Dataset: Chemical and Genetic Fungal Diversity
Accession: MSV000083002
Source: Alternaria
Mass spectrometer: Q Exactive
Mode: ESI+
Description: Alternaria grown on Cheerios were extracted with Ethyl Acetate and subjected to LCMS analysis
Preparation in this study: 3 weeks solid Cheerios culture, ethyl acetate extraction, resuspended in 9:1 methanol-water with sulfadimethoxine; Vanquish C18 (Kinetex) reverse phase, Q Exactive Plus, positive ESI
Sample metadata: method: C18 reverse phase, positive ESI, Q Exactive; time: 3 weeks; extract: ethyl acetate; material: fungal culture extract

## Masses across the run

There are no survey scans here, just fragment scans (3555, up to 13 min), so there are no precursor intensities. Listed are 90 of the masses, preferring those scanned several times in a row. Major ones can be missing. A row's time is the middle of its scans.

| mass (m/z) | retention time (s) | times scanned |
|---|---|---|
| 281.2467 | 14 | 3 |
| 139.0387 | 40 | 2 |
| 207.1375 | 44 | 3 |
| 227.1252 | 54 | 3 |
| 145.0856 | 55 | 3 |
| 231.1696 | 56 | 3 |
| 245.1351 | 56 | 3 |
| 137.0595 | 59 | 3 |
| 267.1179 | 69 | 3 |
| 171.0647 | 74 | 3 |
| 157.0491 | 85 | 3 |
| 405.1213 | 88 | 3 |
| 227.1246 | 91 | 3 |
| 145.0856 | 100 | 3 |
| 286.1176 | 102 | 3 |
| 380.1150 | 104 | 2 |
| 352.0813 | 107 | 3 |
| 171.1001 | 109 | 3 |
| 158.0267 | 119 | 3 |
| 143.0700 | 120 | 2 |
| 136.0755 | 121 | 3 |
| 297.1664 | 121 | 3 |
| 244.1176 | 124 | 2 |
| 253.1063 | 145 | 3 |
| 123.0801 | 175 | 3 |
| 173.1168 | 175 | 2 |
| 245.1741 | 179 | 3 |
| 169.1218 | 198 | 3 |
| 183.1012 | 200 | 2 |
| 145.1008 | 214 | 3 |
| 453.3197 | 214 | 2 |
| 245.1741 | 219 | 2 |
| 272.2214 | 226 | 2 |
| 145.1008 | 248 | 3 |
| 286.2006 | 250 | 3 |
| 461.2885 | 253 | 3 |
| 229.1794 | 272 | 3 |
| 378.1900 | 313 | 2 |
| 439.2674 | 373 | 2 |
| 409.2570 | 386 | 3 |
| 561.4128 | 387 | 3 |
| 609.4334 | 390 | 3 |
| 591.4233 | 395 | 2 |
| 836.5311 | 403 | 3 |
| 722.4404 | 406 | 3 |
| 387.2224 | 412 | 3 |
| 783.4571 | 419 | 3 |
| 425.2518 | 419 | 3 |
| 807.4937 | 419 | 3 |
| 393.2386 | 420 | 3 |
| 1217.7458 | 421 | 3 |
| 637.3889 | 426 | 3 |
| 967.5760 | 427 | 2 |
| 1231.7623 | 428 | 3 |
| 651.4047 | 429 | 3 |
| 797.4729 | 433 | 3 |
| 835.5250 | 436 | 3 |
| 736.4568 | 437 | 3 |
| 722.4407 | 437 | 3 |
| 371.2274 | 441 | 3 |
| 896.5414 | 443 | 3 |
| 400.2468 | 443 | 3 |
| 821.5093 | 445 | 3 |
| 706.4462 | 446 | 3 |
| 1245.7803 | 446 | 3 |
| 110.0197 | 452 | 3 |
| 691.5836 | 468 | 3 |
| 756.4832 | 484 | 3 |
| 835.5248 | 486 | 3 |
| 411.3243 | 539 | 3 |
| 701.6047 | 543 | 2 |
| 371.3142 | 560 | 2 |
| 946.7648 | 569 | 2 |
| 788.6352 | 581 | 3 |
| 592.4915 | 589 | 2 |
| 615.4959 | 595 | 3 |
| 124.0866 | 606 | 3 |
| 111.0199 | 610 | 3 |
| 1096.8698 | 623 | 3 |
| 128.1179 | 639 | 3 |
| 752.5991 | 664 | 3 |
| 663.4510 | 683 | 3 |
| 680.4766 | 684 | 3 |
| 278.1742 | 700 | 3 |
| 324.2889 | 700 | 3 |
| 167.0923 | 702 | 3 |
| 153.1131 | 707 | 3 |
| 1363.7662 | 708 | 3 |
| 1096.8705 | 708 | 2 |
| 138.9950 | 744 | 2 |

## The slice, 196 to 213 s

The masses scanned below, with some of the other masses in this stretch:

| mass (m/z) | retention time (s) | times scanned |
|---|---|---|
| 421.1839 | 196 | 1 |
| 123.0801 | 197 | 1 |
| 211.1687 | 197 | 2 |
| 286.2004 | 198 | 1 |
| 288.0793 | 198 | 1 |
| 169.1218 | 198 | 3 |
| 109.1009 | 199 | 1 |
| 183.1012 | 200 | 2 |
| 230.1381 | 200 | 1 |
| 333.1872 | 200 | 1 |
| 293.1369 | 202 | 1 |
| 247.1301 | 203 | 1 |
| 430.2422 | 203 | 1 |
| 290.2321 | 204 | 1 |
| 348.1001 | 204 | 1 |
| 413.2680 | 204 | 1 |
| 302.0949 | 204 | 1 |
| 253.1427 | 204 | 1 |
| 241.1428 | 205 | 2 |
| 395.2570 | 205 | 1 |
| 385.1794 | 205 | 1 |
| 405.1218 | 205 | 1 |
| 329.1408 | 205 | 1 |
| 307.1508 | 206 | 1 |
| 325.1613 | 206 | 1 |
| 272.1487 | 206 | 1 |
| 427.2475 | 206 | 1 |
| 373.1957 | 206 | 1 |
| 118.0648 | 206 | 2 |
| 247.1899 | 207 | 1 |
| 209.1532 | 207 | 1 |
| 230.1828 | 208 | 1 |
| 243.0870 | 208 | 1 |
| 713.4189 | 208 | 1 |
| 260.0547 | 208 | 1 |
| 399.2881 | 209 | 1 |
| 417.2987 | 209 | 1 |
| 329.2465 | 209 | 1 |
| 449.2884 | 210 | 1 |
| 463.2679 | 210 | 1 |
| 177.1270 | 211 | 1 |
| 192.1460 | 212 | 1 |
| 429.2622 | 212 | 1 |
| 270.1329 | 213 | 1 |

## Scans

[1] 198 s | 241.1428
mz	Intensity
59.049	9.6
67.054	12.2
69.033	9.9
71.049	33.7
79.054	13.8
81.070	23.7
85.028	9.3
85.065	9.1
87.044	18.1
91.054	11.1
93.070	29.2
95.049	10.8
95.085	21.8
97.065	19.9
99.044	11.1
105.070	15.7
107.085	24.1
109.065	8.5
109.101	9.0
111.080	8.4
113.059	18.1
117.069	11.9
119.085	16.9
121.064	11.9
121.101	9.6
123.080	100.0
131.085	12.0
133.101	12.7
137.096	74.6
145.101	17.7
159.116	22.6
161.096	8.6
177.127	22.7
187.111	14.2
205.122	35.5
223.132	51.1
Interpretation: Ion formula C13H21O4+; adduct and structure open. Estimated probability 1.00.
Peaks: 223.132 C13H19O3+ | 205.122 C13H17O2+ | 187.111 C13H15O+ | 177.127 C12H17O+ | 161.096 C11H13O+ | 159.116 C12H15+ | 145.101 C11H13+ | 137.096 C9H13O+ | 133.101 C10H13+ | 131.085 C10H11+ | 123.080 C8H11O+ | 121.064 C8H9O+ | 119.085 C9H11+ | 117.069 C9H9+ | 113.059 C6H9O2+ | 111.080 C7H11O+ | 109.101 C8H13+ | 109.065 C7H9O+ | 107.085 C8H11+ | 105.070 C8H9+ | 99.044 C5H7O2+ | 97.065 C6H9O+ | 95.085 C7H11+ | 95.049 C6H7O+ | 93.070 C7H9+ | 91.054 C7H7+ | 87.044 C4H7O2+ | 85.065 C5H9O+ | 85.028 C4H5O2+ | 81.070 C6H9+ | 79.054 C6H7+ | 71.049 C4H7O+ | 69.033 C4H5O+ | 67.054 C5H7+ | 59.049 C3H7O+

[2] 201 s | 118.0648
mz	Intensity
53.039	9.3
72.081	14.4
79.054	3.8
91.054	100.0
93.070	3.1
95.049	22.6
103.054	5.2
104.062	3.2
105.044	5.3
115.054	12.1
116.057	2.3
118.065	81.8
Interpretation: Ion formula C8H8N+; adduct and structure open. Estimated probability 1.00.
Peaks: 118.065 C8H8N+ (precursor) | 91.054 C7H7+ | 53.039 C4H5+

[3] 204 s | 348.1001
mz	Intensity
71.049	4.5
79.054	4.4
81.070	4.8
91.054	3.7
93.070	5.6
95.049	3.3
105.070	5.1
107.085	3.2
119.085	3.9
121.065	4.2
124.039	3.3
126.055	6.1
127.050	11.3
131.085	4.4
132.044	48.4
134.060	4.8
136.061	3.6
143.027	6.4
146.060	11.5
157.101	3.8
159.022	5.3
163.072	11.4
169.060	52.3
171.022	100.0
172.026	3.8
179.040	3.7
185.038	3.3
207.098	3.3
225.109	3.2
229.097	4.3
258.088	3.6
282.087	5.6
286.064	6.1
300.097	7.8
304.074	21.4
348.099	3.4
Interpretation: Best ion formula, uncertain: C16H18N3O4S+. Estimated probability 0.58.
Peaks: 348.099 C16H18N3O4S+ (precursor) | 304.074 C14H14N3O3S+ | 300.097 C15H14N3O4+ | 286.064 C14H12N3O2S+ | 282.087 C15H12N3O3+ | 229.097 C13H13N2O2+ | 169.060 C7H9N2O3+ | 146.060 C9H8NO+ | 143.027 C5H7N2OS+ | 134.060 C8H8NO+ | 132.044 C8H6NO+ | 131.085 C10H11+ | 127.050 C5H7N2O2+ | 126.055 C6H8NO2+ | 121.065 C8H9O+ | 105.070 C8H9+ | 93.070 C7H9+ | 81.070 C6H9+ | 79.054 C6H7+ | 71.049 C4H7O+

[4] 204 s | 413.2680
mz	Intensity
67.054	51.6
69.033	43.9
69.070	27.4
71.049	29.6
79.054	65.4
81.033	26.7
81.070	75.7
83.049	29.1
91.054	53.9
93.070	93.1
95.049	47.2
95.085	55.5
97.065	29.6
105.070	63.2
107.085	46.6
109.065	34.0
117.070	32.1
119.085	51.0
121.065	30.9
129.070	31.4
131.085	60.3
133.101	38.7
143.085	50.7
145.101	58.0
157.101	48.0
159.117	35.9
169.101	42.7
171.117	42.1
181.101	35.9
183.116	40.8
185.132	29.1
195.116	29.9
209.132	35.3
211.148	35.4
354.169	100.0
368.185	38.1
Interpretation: Ion formula C26H37O4+; adduct and structure open. Estimated probability 0.99.
Peaks: 211.148 C16H19+ | 209.132 C16H17+ | 195.116 C15H15+ | 185.132 C14H17+ | 183.116 C14H15+ | 181.101 C14H13+ | 171.117 C13H15+ | 169.101 C13H13+ | 159.117 C12H15+ | 157.101 C12H13+ | 145.101 C11H13+ | 143.085 C11H11+ | 133.101 C10H13+ | 131.085 C10H11+ | 129.070 C10H9+ | 121.065 C8H9O+ | 119.085 C9H11+ | 117.070 C9H9+ | 109.065 C7H9O+ | 107.085 C8H11+ | 105.070 C8H9+ | 97.065 C6H9O+ | 95.085 C7H11+ | 95.049 C6H7O+ | 93.070 C7H9+ | 91.054 C7H7+ | 83.049 C5H7O+ | 81.070 C6H9+ | 81.033 C5H5O+ | 79.054 C6H7+ | 71.049 C4H7O+ | 69.070 C5H9+ | 69.033 C4H5O+ | 67.054 C5H7+

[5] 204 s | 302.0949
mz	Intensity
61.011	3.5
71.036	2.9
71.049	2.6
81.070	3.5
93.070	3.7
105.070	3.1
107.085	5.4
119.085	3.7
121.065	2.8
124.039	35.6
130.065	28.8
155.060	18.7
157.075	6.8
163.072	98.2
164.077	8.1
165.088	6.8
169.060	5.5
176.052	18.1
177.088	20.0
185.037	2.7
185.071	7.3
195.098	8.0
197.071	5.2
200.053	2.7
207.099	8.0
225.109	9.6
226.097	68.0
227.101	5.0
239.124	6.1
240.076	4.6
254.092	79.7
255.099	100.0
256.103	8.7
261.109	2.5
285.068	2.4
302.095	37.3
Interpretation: Likely formula C15H15N3O2S ([M+H]+, ion C15H16N3O2S+). Estimated probability 0.88.
Peaks: 302.095 C15H16N3O2S+ (precursor) | 255.099 C14H13N3O2+• | 254.092 C14H12N3O2+ | 240.076 C13H10N3O2+ | 226.097 C13H12N3O+ | 197.071 C12H9N2O+ | 185.071 C11H9N2O+ | 176.052 C10H10NS+ | 157.075 C10H9N2+ | 155.060 C10H7N2+ | 130.065 C9H8N+ | 124.039 C6H6NO2+ | 107.085 C8H11+
Structure candidates for C15H15N3O2S [M+H]+, most likely first: 0.12 Lasiodipline F, CSC12Cc3c([nH]c4ccccc34)C(C)(NC1=O)C(=O)N2 | 0.88 something else

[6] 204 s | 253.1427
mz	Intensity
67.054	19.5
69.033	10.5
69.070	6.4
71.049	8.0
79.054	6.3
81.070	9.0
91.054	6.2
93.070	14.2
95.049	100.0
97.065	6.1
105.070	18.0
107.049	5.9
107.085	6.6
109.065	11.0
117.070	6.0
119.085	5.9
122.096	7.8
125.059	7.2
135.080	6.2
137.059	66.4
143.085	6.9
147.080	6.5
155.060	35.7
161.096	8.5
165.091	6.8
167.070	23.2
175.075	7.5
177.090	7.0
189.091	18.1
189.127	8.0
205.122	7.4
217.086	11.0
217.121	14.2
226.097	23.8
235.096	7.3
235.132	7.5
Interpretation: Likely formula C14H20O4 ([M+H]+, ion C14H21O4+). Estimated probability 0.91.
Peaks: 235.132 C14H19O3+ | 217.121 C14H17O2+ | 205.122 C13H17O2+ | 189.127 C13H17O+ | 189.091 C12H13O2+ | 177.090 C11H13O2+ | 175.075 C11H11O2+ | 167.070 C9H11O3+ | 165.091 C10H13O2+ | 161.096 C11H13O+ | 147.080 C10H11O+ | 143.085 C11H11+ | 137.059 C8H9O2+ | 135.080 C9H11O+ | 125.059 C7H9O2+ | 119.085 C9H11+ | 117.070 C9H9+ | 109.065 C7H9O+ | 107.085 C8H11+ | 107.049 C7H7O+ | 105.070 C8H9+ | 97.065 C6H9O+ | 95.049 C6H7O+ | 93.070 C7H9+ | 91.054 C7H7+ | 81.070 C6H9+ | 79.054 C6H7+ | 71.049 C4H7O+ | 69.070 C5H9+ | 69.033 C4H5O+ | 67.054 C5H7+
Structure candidates for C14H20O4 [M+H]+, most likely first: 0.12 CC=CC=CC(=O)CCC1(C)OC(=O)C(C)C1O (in silico) | 0.88 something else

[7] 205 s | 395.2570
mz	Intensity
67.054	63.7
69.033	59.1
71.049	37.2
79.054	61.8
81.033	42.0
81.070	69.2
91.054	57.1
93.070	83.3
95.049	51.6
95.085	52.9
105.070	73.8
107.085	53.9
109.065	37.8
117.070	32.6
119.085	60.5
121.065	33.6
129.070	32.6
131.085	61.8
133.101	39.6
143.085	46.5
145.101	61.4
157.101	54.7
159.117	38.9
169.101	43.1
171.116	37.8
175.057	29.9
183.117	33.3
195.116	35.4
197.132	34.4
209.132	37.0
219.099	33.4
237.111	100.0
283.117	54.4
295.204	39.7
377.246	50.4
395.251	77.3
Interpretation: Best ion formula, uncertain: C26H35O3+. Estimated probability 0.60.
Peaks: 377.246 C26H33O2+ | 295.204 C21H27O+ | 209.132 C16H17+ | 197.132 C15H17+ | 195.116 C15H15+ | 183.117 C14H15+ | 171.116 C13H15+ | 169.101 C13H13+ | 159.117 C12H15+ | 157.101 C12H13+ | 145.101 C11H13+ | 143.085 C11H11+ | 133.101 C10H13+ | 131.085 C10H11+ | 129.070 C10H9+ | 121.065 C8H9O+ | 119.085 C9H11+ | 117.070 C9H9+ | 109.065 C7H9O+ | 107.085 C8H11+ | 105.070 C8H9+ | 95.085 C7H11+ | 95.049 C6H7O+ | 93.070 C7H9+ | 91.054 C7H7+ | 81.070 C6H9+ | 81.033 C5H5O+ | 79.054 C6H7+ | 71.049 C4H7O+ | 69.033 C4H5O+ | 67.054 C5H7+

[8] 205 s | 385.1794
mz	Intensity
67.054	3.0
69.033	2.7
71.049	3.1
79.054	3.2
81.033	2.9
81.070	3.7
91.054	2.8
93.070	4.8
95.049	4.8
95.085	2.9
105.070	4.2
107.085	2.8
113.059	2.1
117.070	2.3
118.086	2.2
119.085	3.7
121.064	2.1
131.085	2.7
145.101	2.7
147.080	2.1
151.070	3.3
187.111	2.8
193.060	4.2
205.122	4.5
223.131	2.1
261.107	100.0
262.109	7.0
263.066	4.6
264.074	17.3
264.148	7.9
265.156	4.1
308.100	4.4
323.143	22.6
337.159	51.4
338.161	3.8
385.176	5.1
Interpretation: Best ion formula, uncertain: C13H26N6NaO6+. Estimated probability 0.67.
Peaks: 385.176 C13H26N6NaO6+ (precursor) | 337.159 C12H22N6NaO4+ | 323.143 C11H20N6NaO4+ | 261.107 C10H17N2O6+ | 193.060 C9H9N2O3+ | 105.070 C8H9+ | 95.049 C6H7O+ | 93.070 C7H9+
Structure candidates for C13H26N6O6 [M+Na]+, most likely first: 0.32 COCN(COC)c1nc(N(CO)CO)nc(N(COC)COC)n1 | 0.12 COCN(CO)c1nc(N(CO)COC)nc(N(COC)COC)n1 | 0.56 something else

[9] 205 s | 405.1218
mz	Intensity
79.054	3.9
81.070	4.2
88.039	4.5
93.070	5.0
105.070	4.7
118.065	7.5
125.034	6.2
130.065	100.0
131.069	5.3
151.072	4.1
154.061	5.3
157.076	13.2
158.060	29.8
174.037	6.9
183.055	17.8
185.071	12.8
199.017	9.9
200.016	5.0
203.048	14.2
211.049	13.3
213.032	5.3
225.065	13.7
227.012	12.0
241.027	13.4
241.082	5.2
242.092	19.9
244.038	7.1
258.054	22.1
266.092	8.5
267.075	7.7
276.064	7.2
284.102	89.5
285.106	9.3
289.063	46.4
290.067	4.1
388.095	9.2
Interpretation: Likely formula C18H20N4O5S ([M+H]+, ion C18H21N4O5S+). Estimated probability 0.95.
Peaks: 388.095 C18H18N3O5S+ | 289.063 C14H13N2O3S+ | 284.102 C15H14N3O3+ | 266.092 C15H12N3O2+ | 242.092 C13H12N3O2+ | 241.082 C10H13N2O5+ | 200.016 C11H6NOS+ | 174.037 C10H8NS+ | 158.060 C10H8NO+ | 157.076 C10H9N2+ | 154.061 C6H8N3O2+ | 130.065 C9H8N+ | 125.034 C5H5N2O2+ | 118.065 C8H8N+ | 105.070 C8H9+ | 93.070 C7H9+ | 88.039 C3H6NO2+ | 81.070 C6H9+

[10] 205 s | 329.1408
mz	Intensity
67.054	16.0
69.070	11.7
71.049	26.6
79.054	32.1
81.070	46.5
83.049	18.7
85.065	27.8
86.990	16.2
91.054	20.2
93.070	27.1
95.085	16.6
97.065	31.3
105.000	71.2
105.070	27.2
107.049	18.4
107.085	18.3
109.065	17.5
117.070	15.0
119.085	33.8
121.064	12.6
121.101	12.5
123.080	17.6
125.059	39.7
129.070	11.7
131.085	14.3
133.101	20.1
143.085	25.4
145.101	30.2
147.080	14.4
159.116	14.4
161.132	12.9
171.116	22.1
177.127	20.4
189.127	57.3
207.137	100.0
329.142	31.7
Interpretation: Likely formula C16H24O5S ([M+H]+, ion C16H25O5S+). Estimated probability 0.79.
Peaks: 329.142 C16H25O5S+ (precursor) | 207.137 C13H19O2+ | 189.127 C13H17O+ | 177.127 C12H17O+ | 171.116 C13H15+ | 161.132 C12H17+ | 159.116 C12H15+ | 147.080 C10H11O+ | 145.101 C11H13+ | 143.085 C11H11+ | 133.101 C10H13+ | 131.085 C10H11+ | 129.070 C10H9+ | 125.059 C7H9O2+ | 123.080 C8H11O+ | 121.064 C8H9O+ | 119.085 C9H11+ | 117.070 C9H9+ | 109.065 C7H9O+ | 107.085 C8H11+ | 107.049 C7H7O+ | 105.070 C8H9+ | 105.000 C3H5O2S+ | 97.065 C6H9O+ | 95.085 C7H11+ | 93.070 C7H9+ | 91.054 C7H7+ | 86.990 C3H3OS+ | 85.065 C5H9O+ | 83.049 C5H7O+ | 81.070 C6H9+ | 79.054 C6H7+ | 71.049 C4H7O+ | 69.070 C5H9+ | 67.054 C5H7+

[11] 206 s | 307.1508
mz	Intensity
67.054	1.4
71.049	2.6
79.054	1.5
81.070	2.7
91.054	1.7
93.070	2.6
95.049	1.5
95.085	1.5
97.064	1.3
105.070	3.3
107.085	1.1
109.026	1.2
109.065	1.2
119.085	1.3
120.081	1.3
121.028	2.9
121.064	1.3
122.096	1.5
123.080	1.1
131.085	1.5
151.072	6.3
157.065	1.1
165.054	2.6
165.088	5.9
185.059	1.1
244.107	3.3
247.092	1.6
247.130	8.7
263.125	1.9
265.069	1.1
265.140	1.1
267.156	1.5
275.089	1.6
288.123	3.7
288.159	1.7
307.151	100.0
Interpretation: Neutral losses: C2H2O to 265.140, C2H4O2 to 247.130. By mass alone: 131.085 C10H11+, 123.080 C8H11O+, 121.064 C8H9O+, 119.085 C9H11+, 109.065 C7H9O+, 107.085 C8H11+, 105.070 C8H9+, 97.064 C6H9O+, 95.085 C7H11+, 95.049 C6H7O+, 93.070 C7H9+, 91.054 C7H7+, 81.070 C6H9+, 79.054 C6H7+, 71.049 C4H7O+, 67.054 C5H7+.

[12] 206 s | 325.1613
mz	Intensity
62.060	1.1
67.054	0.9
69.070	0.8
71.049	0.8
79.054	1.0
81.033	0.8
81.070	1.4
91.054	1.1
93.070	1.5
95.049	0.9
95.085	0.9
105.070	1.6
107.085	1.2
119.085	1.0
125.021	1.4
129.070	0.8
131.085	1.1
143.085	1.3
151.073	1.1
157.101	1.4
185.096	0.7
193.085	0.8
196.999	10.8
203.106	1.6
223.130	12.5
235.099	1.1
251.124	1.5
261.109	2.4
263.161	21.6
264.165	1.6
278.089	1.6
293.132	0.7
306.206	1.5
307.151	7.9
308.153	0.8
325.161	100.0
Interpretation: Likely formula C15H26O6 ([M+Na]+, ion C15H26NaO6+). Estimated probability 0.73.
Peaks: 325.161 C15H26NaO6+ (precursor) | 307.151 C15H24NaO5+ | 263.161 C14H24NaO3+ | 251.124 C12H20NaO4+ | 223.130 C11H20NaO3+ | 203.106 C13H15O2+ | 157.101 C12H13+ | 151.073 C7H12NaO2+ | 143.085 C11H11+ | 131.085 C10H11+ | 125.021 C4H6NaO3+ | 119.085 C9H11+ | 107.085 C8H11+ | 105.070 C8H9+ | 95.085 C7H11+ | 93.070 C7H9+ | 91.054 C7H7+ | 81.070 C6H9+ | 79.054 C6H7+ | 67.054 C5H7+

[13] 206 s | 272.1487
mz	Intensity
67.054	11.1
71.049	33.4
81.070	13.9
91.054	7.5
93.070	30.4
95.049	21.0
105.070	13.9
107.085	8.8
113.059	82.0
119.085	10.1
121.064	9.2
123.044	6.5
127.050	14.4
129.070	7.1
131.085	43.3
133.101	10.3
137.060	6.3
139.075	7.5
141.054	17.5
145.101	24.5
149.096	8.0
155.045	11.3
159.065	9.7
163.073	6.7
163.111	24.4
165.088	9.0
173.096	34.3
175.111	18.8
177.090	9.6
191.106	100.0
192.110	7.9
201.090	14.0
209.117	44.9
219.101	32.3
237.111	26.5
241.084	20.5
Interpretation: Likely formula C13H18O5 ([M+NH4]+, ion C13H22NO5+). Estimated probability 0.92.
Peaks: 237.111 C13H17O4+ | 219.101 C13H15O3+ | 209.117 C12H17O3+ | 201.090 C13H13O2+ | 191.106 C12H15O2+ | 177.090 C11H13O2+ | 175.111 C12H15O+ | 173.096 C12H13O+ | 163.111 C11H15O+ | 159.065 C7H11O4+ | 149.096 C10H13O+ | 145.101 C11H13+ | 141.054 C7H9O3+ | 139.075 C8H11O2+ | 137.060 C8H9O2+ | 133.101 C10H13+ | 131.085 C10H11+ | 129.070 C10H9+ | 123.044 C7H7O2+ | 121.064 C8H9O+ | 119.085 C9H11+ | 113.059 C6H9O2+ | 107.085 C8H11+ | 105.070 C8H9+ | 95.049 C6H7O+ | 93.070 C7H9+ | 91.054 C7H7+ | 81.070 C6H9+ | 71.049 C4H7O+ | 67.054 C5H7+

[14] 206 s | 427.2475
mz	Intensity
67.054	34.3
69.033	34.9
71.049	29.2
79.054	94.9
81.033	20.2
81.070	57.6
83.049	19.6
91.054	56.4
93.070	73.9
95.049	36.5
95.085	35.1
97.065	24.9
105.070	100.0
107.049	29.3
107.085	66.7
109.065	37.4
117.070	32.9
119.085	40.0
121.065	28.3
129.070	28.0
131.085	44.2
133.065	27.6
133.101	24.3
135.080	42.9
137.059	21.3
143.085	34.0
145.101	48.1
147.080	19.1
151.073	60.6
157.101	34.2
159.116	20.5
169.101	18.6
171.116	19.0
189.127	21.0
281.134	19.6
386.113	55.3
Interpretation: Likely formula C26H34O5 ([M+H]+, ion C26H35O5+). Estimated probability 0.76.
Peaks: 189.127 C13H17O+ | 171.116 C13H15+ | 169.101 C13H13+ | 159.116 C12H15+ | 157.101 C12H13+ | 147.080 C10H11O+ | 145.101 C11H13+ | 143.085 C11H11+ | 137.059 C8H9O2+ | 135.080 C9H11O+ | 133.101 C10H13+ | 133.065 C9H9O+ | 131.085 C10H11+ | 129.070 C10H9+ | 121.065 C8H9O+ | 119.085 C9H11+ | 117.070 C9H9+ | 109.065 C7H9O+ | 107.085 C8H11+ | 107.049 C7H7O+ | 105.070 C8H9+ | 97.065 C6H9O+ | 95.085 C7H11+ | 95.049 C6H7O+ | 93.070 C7H9+ | 91.054 C7H7+ | 83.049 C5H7O+ | 81.070 C6H9+ | 81.033 C5H5O+ | 79.054 C6H7+ | 71.049 C4H7O+ | 69.033 C4H5O+ | 67.054 C5H7+

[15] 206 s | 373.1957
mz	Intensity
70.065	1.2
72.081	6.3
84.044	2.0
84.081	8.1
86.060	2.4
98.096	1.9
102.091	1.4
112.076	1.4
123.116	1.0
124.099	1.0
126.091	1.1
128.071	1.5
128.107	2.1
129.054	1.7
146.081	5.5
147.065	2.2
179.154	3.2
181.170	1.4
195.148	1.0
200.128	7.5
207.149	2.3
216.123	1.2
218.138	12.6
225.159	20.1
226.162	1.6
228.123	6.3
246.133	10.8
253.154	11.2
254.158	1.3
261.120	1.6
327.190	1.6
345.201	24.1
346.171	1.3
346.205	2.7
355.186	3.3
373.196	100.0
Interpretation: Likely formula C17H28N2O7 ([M+H]+, ion C17H29N2O7+). Estimated probability 0.84.
Peaks: 373.196 C17H29N2O7+ (precursor) | 355.186 C17H27N2O6+ | 345.201 C16H29N2O6+ | 327.190 C16H27N2O5+ | 253.154 C13H21N2O3+ | 246.133 C11H20NO5+ | 228.123 C11H18NO4+ | 225.159 C12H21N2O2+ | 218.138 C10H20NO4+ | 216.123 C10H18NO4+ | 207.149 C12H19N2O+ | 200.128 C10H18NO3+ | 195.148 C11H19N2O+ | 181.170 C11H21N2+ | 179.154 C11H19N2+ | 147.065 C6H11O4+ | 146.081 C6H12NO3+ | 129.054 C6H9O3+ | 128.107 C7H14NO+ | 128.071 C6H10NO2+ | 126.091 C7H12NO+ | 123.116 C9H15+ | 112.076 C6H10NO+ | 102.091 C5H12NO+ | 98.096 C6H12N+ | 86.060 C4H8NO+ | 84.081 C5H10N+ | 84.044 C4H6NO+ | 72.081 C4H10N+ | 70.065 C4H8N+

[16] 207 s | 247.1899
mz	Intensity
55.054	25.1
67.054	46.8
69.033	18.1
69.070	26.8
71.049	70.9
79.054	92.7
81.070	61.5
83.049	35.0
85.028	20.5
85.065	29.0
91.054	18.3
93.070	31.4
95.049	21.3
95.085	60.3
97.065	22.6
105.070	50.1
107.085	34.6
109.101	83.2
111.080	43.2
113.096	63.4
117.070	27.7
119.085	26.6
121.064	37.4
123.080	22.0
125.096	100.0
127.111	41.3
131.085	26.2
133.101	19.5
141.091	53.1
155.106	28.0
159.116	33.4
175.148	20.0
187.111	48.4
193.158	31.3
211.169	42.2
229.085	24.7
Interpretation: Likely formula C13H26O4 ([M+H]+, ion C13H27O4+). Estimated probability 0.94.
Peaks: 211.169 C13H23O2+ | 193.158 C13H21O+ | 175.148 C13H19+ | 159.116 C12H15+ | 133.101 C10H13+ | 131.085 C10H11+ | 127.111 C8H15O+ | 125.096 C8H13O+ | 123.080 C8H11O+ | 121.064 C8H9O+ | 119.085 C9H11+ | 117.070 C9H9+ | 113.096 C7H13O+ | 111.080 C7H11O+ | 109.101 C8H13+ | 107.085 C8H11+ | 105.070 C8H9+ | 97.065 C6H9O+ | 95.085 C7H11+ | 95.049 C6H7O+ | 93.070 C7H9+ | 91.054 C7H7+ | 85.065 C5H9O+ | 85.028 C4H5O2+ | 83.049 C5H7O+ | 81.070 C6H9+ | 79.054 C6H7+ | 71.049 C4H7O+ | 69.070 C5H9+ | 69.033 C4H5O+ | 67.054 C5H7+ | 55.054 C4H7+

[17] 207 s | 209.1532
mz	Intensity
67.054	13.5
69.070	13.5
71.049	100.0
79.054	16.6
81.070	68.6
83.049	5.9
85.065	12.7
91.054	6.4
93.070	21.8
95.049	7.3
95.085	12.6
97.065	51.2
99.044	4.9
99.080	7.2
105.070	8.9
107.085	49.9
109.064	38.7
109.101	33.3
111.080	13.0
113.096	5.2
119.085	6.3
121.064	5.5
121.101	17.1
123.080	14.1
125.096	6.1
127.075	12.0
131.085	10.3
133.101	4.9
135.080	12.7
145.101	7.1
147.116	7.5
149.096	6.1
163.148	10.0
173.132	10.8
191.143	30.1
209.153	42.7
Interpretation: Ion formula C13H21O2+; adduct and structure open. Estimated probability 1.00.
Peaks: 209.153 C13H21O2+ (precursor) | 191.143 C13H19O+ | 173.132 C13H17+ | 163.148 C12H19+ | 149.096 C10H13O+ | 147.116 C11H15+ | 145.101 C11H13+ | 135.080 C9H11O+ | 133.101 C10H13+ | 131.085 C10H11+ | 127.075 C7H11O2+ | 125.096 C8H13O+ | 123.080 C8H11O+ | 121.064 C8H9O+ | 119.085 C9H11+ | 113.096 C7H13O+ | 111.080 C7H11O+ | 109.101 C8H13+ | 109.064 C7H9O+ | 107.085 C8H11+ | 105.070 C8H9+ | 99.080 C6H11O+ | 99.044 C5H7O2+ | 97.065 C6H9O+ | 95.085 C7H11+ | 95.049 C6H7O+ | 93.070 C7H9+ | 91.054 C7H7+ | 85.065 C5H9O+ | 83.049 C5H7O+ | 81.070 C6H9+ | 79.054 C6H7+ | 71.049 C4H7O+ | 69.070 C5H9+ | 67.054 C5H7+

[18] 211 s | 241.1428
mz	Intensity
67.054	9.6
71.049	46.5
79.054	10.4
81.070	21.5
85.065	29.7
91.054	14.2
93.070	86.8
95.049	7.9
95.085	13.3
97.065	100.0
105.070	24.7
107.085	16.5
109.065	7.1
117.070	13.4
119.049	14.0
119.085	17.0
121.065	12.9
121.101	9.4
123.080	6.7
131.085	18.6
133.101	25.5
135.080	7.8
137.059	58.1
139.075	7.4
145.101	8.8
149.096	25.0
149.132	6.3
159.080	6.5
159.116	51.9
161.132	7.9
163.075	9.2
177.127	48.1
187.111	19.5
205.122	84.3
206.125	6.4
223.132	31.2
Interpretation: Ion formula C13H21O4+; adduct and structure open. Estimated probability 1.00.
Peaks: 223.132 C13H19O3+ | 205.122 C13H17O2+ | 187.111 C13H15O+ | 177.127 C12H17O+ | 163.075 C10H11O2+ | 161.132 C12H17+ | 159.116 C12H15+ | 159.080 C11H11O+ | 149.132 C11H17+ | 149.096 C10H13O+ | 145.101 C11H13+ | 139.075 C8H11O2+ | 137.059 C8H9O2+ | 135.080 C9H11O+ | 133.101 C10H13+ | 131.085 C10H11+ | 123.080 C8H11O+ | 121.065 C8H9O+ | 119.085 C9H11+ | 119.049 C8H7O+ | 117.070 C9H9+ | 109.065 C7H9O+ | 107.085 C8H11+ | 105.070 C8H9+ | 97.065 C6H9O+ | 95.085 C7H11+ | 95.049 C6H7O+ | 93.070 C7H9+ | 91.054 C7H7+ | 85.065 C5H9O+ | 81.070 C6H9+ | 79.054 C6H7+ | 71.049 C4H7O+ | 67.054 C5H7+

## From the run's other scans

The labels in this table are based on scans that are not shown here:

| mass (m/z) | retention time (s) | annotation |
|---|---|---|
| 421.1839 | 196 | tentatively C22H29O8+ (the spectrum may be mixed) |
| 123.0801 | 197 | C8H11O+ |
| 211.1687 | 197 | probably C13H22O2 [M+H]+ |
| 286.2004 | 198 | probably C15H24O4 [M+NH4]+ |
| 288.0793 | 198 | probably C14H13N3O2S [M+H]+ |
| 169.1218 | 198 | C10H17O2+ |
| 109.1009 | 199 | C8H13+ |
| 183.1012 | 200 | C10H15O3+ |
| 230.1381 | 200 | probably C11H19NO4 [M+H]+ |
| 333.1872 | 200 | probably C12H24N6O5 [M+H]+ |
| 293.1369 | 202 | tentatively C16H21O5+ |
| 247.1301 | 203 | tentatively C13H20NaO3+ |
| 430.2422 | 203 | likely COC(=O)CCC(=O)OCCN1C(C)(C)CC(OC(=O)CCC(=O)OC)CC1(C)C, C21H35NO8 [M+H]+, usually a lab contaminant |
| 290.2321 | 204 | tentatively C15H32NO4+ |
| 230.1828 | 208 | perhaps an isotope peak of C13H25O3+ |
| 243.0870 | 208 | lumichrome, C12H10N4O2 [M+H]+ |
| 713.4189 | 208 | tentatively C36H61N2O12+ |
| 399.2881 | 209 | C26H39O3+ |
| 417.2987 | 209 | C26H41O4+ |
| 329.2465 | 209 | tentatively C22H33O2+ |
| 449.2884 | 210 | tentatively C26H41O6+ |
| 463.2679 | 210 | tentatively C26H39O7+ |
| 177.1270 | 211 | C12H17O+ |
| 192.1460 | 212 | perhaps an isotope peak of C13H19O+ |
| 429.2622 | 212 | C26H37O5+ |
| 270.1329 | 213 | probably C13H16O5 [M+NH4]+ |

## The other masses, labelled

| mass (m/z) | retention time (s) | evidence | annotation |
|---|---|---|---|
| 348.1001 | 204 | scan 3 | tentatively C16H18N3O4S+ |
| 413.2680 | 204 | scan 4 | C26H37O4+ |
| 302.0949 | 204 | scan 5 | probably C15H15N3O2S [M+H]+ |
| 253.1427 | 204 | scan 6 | probably C14H20O4 [M+H]+ |
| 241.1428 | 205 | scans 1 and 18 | C13H21O4+ |
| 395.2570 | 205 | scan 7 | tentatively C26H35O3+ |
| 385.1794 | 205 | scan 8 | tentatively C13H26N6NaO6+ |
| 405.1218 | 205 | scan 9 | probably C18H20N4O5S [M+H]+ |
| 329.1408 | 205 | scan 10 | probably C16H24O5S [M+H]+ |
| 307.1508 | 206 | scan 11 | unknown |
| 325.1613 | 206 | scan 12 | probably C15H26O6 [M+Na]+ |
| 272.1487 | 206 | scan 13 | probably C13H18O5 [M+NH4]+ |
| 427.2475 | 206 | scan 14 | probably C26H34O5 [M+H]+ |
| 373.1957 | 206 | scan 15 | probably C17H28N2O7 [M+H]+ |
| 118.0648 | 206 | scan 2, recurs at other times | C8H8N+ (perhaps background, or a peak's tail) |
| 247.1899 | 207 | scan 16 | probably C13H26O4 [M+H]+ |
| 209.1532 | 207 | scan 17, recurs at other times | C13H21O2+ (perhaps background, or a peak's tail) |
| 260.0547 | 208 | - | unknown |